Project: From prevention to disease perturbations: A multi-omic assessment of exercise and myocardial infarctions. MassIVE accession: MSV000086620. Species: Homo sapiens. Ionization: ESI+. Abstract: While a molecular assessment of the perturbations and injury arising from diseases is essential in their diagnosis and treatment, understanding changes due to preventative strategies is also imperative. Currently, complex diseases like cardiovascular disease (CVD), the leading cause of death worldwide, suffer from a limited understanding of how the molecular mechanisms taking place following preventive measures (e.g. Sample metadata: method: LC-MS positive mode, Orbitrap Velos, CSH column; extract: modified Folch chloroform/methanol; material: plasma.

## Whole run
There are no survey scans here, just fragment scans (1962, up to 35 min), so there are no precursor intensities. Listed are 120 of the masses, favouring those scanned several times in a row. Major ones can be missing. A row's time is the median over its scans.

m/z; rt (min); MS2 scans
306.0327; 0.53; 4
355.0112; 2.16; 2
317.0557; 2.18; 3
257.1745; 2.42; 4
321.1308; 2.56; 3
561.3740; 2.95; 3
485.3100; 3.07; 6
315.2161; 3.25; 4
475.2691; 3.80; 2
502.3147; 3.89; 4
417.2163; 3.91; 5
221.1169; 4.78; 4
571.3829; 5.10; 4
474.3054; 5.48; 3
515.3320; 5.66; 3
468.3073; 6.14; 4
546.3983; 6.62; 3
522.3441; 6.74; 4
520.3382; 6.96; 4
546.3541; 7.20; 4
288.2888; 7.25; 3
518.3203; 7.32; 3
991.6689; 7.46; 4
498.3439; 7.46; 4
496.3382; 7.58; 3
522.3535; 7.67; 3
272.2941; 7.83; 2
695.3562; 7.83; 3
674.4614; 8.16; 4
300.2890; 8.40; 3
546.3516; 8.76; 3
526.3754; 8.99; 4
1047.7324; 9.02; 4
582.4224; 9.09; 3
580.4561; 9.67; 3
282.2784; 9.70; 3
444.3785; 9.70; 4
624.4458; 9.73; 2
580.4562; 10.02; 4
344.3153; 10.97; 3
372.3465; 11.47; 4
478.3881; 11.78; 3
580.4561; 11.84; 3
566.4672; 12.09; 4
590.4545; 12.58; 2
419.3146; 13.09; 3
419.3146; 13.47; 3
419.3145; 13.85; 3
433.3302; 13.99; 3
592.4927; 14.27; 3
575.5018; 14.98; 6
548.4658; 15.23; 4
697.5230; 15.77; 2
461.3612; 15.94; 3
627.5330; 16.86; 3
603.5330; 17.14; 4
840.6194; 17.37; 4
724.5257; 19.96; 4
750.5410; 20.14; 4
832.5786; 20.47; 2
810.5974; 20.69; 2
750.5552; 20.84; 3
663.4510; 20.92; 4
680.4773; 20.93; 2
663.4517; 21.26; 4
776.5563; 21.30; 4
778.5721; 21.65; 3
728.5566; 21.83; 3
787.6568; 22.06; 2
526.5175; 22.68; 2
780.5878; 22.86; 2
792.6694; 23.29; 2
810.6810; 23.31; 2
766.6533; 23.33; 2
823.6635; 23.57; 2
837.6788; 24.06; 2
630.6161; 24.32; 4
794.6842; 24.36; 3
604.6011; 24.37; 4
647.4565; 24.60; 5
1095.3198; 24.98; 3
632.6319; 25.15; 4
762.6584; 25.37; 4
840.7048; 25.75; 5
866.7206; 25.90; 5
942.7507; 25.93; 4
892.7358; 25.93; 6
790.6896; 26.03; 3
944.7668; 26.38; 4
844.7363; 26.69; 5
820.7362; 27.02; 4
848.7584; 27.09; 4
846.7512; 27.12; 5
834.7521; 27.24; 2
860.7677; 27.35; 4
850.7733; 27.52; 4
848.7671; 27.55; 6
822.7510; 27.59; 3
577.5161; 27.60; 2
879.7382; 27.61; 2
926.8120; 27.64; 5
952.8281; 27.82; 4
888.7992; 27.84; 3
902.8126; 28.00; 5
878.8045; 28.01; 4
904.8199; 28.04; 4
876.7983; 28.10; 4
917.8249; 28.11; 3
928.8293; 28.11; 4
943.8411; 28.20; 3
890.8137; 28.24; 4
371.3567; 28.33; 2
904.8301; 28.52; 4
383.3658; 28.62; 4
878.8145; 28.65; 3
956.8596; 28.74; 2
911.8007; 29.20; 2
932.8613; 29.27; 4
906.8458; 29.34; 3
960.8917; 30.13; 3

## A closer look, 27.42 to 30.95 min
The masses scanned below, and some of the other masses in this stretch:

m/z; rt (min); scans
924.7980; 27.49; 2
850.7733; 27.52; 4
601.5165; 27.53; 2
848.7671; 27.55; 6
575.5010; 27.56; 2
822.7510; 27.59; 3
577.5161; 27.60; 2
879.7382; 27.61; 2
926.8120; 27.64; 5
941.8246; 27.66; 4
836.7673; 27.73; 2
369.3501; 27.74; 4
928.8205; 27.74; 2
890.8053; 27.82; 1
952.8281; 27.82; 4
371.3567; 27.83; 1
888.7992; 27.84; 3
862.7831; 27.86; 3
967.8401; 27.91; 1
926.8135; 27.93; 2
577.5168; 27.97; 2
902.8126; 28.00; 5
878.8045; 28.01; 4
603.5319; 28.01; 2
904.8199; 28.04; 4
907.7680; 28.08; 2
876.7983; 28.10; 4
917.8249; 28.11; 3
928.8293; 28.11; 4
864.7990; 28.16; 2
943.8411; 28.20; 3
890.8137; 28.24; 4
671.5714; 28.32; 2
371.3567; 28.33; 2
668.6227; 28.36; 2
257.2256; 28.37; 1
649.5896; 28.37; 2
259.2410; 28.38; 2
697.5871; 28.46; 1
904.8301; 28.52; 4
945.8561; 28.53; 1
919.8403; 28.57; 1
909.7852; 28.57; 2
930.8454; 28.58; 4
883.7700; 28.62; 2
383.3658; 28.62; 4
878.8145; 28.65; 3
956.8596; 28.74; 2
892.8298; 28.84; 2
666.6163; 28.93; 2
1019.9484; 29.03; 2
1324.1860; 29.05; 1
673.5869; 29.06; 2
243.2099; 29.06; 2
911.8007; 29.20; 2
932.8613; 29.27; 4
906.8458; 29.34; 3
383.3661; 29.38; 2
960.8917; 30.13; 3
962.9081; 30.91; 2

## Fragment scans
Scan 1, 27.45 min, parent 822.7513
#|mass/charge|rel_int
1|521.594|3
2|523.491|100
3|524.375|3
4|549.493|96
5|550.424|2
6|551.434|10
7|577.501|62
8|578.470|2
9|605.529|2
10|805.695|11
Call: Best ion formula, uncertain: C51H100NO6+.

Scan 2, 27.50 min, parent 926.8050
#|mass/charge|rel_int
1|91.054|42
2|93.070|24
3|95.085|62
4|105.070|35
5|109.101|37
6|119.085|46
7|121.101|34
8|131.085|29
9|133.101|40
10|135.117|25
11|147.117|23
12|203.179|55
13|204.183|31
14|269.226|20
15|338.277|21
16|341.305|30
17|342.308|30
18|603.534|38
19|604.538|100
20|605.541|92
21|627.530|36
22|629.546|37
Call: Best ion formula, uncertain: C59H106NO6+. Class: Glycerolipids. The selected precursor is its M+2 isotope peak.

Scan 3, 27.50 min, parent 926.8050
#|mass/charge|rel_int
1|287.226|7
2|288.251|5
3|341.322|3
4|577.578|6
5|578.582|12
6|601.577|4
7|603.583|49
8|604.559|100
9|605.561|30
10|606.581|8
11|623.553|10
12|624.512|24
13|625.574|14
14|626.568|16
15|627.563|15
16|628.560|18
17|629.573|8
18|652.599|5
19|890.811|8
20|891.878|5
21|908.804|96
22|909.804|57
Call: The ion is C59H106NO6+. The selected precursor is its M+2 isotope peak.

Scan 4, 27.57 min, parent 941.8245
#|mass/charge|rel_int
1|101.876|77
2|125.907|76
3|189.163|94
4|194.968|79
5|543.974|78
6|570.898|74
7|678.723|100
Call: Best ion formula, uncertain: C59H109N2O6+. Another ion of the same compound would help confirm this.

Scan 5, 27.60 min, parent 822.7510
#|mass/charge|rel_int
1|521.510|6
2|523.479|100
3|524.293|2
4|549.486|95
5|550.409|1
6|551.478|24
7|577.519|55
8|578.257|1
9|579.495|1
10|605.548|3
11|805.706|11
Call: Best ion formula, uncertain: C51H100NO6+. This scan alone may not settle the call.

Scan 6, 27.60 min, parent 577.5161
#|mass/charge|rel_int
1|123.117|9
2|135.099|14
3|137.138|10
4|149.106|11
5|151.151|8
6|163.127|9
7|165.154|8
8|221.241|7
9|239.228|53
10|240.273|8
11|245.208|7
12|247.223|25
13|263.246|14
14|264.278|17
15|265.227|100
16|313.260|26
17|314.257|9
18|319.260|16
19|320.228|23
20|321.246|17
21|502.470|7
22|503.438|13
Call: The ion is C37H69O4+. This scan alone may not settle the call. Some main peaks are unassigned, so the spectrum may be mixed.

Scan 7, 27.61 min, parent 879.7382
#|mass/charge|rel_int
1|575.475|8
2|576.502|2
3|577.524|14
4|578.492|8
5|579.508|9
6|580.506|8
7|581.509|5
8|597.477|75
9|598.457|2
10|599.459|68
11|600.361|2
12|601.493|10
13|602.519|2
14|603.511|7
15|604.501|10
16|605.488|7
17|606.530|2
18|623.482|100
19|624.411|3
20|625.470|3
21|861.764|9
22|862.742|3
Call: The ion is C55H100NaO6+. This scan alone may not settle the call.

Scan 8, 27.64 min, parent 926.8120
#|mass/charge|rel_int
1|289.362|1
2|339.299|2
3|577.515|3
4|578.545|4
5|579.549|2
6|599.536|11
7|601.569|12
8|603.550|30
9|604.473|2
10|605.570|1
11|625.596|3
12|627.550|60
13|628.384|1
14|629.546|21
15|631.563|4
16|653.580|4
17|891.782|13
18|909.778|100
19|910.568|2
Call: The ion is C59H108NO6+. This scan alone may not settle the call.

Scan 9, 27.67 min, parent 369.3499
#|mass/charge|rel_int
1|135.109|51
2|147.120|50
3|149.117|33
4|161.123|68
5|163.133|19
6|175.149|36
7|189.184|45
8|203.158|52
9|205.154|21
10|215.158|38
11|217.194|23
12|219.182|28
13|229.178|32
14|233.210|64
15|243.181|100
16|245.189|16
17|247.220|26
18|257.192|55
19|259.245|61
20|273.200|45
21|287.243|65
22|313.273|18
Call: The ion is C27H45+. This scan alone may not settle the call. Some main peaks are unassigned, so the spectrum may be mixed.

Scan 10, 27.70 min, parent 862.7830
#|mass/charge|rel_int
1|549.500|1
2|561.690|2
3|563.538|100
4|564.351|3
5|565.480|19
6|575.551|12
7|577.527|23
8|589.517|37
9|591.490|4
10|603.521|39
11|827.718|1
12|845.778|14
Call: The ion is C54H104NO6+. Class: Glycerolipids.

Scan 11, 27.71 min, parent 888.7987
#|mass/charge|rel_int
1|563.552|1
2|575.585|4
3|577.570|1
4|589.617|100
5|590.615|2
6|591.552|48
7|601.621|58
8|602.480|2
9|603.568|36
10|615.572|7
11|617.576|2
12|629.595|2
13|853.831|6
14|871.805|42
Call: Best ion formula, uncertain: C56H106NO6+.

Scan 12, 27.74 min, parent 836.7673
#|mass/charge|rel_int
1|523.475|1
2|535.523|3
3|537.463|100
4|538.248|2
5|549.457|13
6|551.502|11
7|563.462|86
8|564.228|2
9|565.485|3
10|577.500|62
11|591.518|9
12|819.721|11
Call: Best ion formula, uncertain: C52H102NO6+. Some main peaks are unassigned, so the spectrum may be mixed.

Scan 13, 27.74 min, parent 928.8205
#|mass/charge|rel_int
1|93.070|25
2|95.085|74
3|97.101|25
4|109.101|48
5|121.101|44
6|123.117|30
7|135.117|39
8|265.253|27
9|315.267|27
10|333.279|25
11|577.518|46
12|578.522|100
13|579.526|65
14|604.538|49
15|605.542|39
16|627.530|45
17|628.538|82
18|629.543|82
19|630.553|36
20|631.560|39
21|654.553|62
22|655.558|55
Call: The ion is C59H108NO6+. Class: Glycerolipids. The selected precursor is its M+2 isotope peak.

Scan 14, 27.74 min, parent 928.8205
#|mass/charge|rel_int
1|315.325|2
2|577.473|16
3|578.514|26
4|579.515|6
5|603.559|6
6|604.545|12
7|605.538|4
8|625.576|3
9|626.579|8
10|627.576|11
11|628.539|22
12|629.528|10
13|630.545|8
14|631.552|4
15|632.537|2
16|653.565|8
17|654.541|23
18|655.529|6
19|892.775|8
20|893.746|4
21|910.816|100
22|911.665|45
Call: Best ion formula, uncertain: C59H108NO6+. The selected precursor is its M+2 isotope peak.

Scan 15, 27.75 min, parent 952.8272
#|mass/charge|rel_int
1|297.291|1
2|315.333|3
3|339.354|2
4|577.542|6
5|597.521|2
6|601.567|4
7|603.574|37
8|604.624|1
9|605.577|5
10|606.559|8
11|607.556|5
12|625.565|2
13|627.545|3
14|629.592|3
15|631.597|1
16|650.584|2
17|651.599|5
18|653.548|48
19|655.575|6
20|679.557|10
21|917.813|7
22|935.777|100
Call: Best ion formula, uncertain: C61H110NO6+. Some main peaks are unassigned, so the spectrum may be mixed.

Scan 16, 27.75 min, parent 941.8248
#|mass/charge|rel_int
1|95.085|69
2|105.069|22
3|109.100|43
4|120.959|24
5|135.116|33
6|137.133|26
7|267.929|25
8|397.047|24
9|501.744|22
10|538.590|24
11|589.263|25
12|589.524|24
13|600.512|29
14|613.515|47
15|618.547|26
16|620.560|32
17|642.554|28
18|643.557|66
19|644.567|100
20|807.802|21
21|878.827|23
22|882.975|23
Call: Best ion formula, uncertain: C59H109N2O6+. Another ion of the same compound would help confirm this.

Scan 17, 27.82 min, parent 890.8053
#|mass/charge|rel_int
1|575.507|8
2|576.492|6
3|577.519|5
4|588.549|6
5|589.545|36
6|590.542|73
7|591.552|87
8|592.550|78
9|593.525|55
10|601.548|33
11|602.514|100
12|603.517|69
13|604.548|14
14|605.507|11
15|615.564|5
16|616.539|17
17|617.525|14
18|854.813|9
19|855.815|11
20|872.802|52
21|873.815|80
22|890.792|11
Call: Best ion formula, uncertain: C56H106NO6+. The selected precursor is its M+2 isotope peak.

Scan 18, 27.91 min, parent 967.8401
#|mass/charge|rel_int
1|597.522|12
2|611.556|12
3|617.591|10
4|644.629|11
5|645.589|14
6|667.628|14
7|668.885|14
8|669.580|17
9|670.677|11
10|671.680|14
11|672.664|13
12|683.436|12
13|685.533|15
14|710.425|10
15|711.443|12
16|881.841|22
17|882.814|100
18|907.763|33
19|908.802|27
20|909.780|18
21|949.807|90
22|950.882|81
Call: Precursor loses C3H2O3 to 881.841. Best ion formula, uncertain: C61H111N2O6+. Another ion of the same compound would help confirm this.

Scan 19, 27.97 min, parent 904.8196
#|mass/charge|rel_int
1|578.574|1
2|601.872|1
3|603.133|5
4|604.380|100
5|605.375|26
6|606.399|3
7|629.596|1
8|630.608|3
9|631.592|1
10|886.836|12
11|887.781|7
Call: The ion is C57H108NO6+. The selected precursor is its M+2 isotope peak.

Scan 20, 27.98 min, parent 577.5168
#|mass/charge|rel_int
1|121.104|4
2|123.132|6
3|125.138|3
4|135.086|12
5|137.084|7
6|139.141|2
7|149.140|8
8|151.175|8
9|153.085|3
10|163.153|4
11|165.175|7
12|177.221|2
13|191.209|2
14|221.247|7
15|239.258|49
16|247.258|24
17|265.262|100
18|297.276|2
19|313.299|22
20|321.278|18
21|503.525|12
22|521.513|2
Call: The ion is C37H69O4+. This scan alone may not settle the call. Some main peaks are unassigned, so the spectrum may be mixed.

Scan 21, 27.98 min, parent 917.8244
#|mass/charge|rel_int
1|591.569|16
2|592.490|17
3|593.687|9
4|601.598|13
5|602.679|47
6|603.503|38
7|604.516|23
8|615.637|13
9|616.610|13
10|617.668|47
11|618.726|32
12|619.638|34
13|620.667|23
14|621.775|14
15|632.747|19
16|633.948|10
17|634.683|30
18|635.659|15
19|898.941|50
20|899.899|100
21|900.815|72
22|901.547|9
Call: Best ion formula, uncertain: C57H109N2O6+. This scan alone may not settle the call.

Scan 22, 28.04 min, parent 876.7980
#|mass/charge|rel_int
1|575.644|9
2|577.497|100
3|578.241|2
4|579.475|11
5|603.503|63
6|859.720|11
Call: Best ion formula, uncertain: C55H106NO6+. This scan alone may not settle the call. Some main peaks are unassigned, so the spectrum may be mixed.

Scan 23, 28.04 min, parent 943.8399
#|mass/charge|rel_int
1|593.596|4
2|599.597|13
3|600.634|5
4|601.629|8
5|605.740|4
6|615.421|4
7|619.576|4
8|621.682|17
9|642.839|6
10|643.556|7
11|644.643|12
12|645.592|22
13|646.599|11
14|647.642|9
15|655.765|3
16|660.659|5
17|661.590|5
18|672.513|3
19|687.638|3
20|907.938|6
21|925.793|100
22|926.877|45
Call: Best ion formula, uncertain: C59H111N2O6+. Another ion of the same compound would help confirm this. Some main peaks are unassigned, so the spectrum may be mixed.

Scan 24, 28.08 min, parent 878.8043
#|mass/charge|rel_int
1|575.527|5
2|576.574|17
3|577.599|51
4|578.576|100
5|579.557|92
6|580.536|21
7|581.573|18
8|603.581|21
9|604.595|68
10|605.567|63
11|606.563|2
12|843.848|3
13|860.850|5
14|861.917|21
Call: The ion is C55H106NO6+. The selected precursor is its M+2 isotope peak.

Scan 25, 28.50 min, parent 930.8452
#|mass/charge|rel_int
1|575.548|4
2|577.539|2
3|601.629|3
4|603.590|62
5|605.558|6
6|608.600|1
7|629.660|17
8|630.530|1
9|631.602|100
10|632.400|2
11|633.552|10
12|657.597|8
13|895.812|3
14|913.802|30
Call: Assigned product ions: 631.602 C42H79O3+, 629.660 C44H85O+. Ion C59H112NO6+, likely [M+NH4]+ of C59H108O6; structure open.

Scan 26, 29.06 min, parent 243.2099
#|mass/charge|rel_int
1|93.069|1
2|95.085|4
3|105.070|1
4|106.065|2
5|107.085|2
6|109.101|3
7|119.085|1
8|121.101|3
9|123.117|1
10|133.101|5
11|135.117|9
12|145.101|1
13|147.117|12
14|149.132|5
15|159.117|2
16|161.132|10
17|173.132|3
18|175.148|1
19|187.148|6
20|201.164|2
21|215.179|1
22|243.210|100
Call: Assigned product ions: 161.132 C12H17+, 147.117 C11H15+. The ion is C18H27+.

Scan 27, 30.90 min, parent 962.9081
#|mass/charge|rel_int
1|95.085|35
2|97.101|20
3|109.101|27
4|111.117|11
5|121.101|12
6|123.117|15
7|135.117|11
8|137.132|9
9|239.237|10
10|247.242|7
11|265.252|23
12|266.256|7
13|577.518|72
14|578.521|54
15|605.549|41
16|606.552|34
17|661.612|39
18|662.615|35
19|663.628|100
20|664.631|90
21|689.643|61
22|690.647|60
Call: [M+NH4]+ of TG 58:1, C61H116O6 (rule-based lipid annotation).

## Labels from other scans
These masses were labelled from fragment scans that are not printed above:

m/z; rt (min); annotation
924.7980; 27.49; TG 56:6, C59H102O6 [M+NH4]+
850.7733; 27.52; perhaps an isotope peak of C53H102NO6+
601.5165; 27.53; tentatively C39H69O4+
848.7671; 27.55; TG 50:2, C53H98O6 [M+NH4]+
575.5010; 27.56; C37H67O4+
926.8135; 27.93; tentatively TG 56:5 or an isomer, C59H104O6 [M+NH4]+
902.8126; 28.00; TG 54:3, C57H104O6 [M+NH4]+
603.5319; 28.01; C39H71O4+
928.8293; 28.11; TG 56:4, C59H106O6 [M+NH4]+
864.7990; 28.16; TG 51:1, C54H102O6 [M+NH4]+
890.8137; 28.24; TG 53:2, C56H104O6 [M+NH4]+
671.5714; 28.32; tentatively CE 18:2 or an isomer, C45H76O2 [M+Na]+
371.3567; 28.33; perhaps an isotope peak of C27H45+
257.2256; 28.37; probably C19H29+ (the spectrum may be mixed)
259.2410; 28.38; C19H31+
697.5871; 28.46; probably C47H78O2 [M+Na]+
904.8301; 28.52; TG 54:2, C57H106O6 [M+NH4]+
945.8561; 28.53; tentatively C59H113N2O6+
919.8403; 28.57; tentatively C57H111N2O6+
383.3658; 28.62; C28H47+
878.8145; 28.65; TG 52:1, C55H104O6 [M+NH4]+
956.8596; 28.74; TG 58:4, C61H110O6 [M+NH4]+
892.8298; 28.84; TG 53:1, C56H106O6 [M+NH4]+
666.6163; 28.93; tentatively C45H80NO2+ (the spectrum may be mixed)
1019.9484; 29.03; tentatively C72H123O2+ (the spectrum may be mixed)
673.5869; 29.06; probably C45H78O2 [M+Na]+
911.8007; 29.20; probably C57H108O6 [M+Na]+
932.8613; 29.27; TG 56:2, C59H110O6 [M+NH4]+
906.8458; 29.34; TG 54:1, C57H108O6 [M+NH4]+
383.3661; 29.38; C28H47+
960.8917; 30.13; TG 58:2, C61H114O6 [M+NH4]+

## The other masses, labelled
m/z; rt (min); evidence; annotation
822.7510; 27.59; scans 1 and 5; tentatively C51H100NO6+
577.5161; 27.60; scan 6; probably C37H69O4+ (the spectrum may be mixed)
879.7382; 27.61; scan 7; probably C55H100NaO6+
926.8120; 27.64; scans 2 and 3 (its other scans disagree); perhaps an isotope peak of C59H106NO6+
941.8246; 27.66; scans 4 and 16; tentatively C59H109N2O6+
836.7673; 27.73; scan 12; tentatively C52H102NO6+ (the spectrum may be mixed)
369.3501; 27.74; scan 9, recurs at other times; probably C27H45+ (the spectrum may be mixed) (perhaps background, or a peak's tail)
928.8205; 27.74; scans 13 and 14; perhaps an isotope peak of C59H108NO6+
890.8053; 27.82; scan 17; perhaps an isotope peak of C56H106NO6+
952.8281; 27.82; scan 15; tentatively C61H110NO6+ (the spectrum may be mixed)
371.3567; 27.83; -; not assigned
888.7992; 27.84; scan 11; tentatively C56H106NO6+
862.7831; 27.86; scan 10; C54H104NO6+
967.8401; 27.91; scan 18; tentatively C61H111N2O6+
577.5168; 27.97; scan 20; probably C37H69O4+ (the spectrum may be mixed)
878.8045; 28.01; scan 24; perhaps an isotope peak of C55H106NO6+
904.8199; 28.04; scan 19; perhaps an isotope peak of C57H108NO6+
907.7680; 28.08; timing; probably [M+Na]+ of the molecule that gives 902.8126 (TG 54:3)
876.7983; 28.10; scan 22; tentatively C55H106NO6+ (the spectrum may be mixed)
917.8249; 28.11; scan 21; tentatively C57H109N2O6+
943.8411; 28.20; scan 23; tentatively C59H111N2O6+ (the spectrum may be mixed)
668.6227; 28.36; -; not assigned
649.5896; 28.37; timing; probably [M+H]+ of the molecule that gives 671.5714 (tentatively CE 18:2 or an isomer)
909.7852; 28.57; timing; probably [M+Na]+ of the molecule that gives 904.8301 (TG 54:2)
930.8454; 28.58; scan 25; probably C59H108O6 [M+NH4]+
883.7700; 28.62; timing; probably [M+Na]+ of the molecule that gives 878.8145 (TG 52:1)
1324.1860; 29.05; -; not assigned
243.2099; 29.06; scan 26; C18H27+
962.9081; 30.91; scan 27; TG 58:1, C61H116O6 [M+NH4]+

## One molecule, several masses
- At 28.00 min, 2 masses probably come from one molecule, TG 54:3 (C57H104O6): 902.8126 [M+NH4]+ and 907.7680 [M+Na]+.
- At 28.32 min, 2 masses probably come from one molecule, tentatively CE 18:2 or an isomer (C45H76O2): 671.5714 [M+Na]+ and 649.5896 [M+H]+.
- At 28.52 min, 2 masses probably come from one molecule, TG 54:2 (C57H106O6): 904.8301 [M+NH4]+ and 909.7852 [M+Na]+.
- At 28.65 min, 2 masses probably come from one molecule, TG 52:1 (C55H104O6): 878.8145 [M+NH4]+ and 883.7700 [M+Na]+.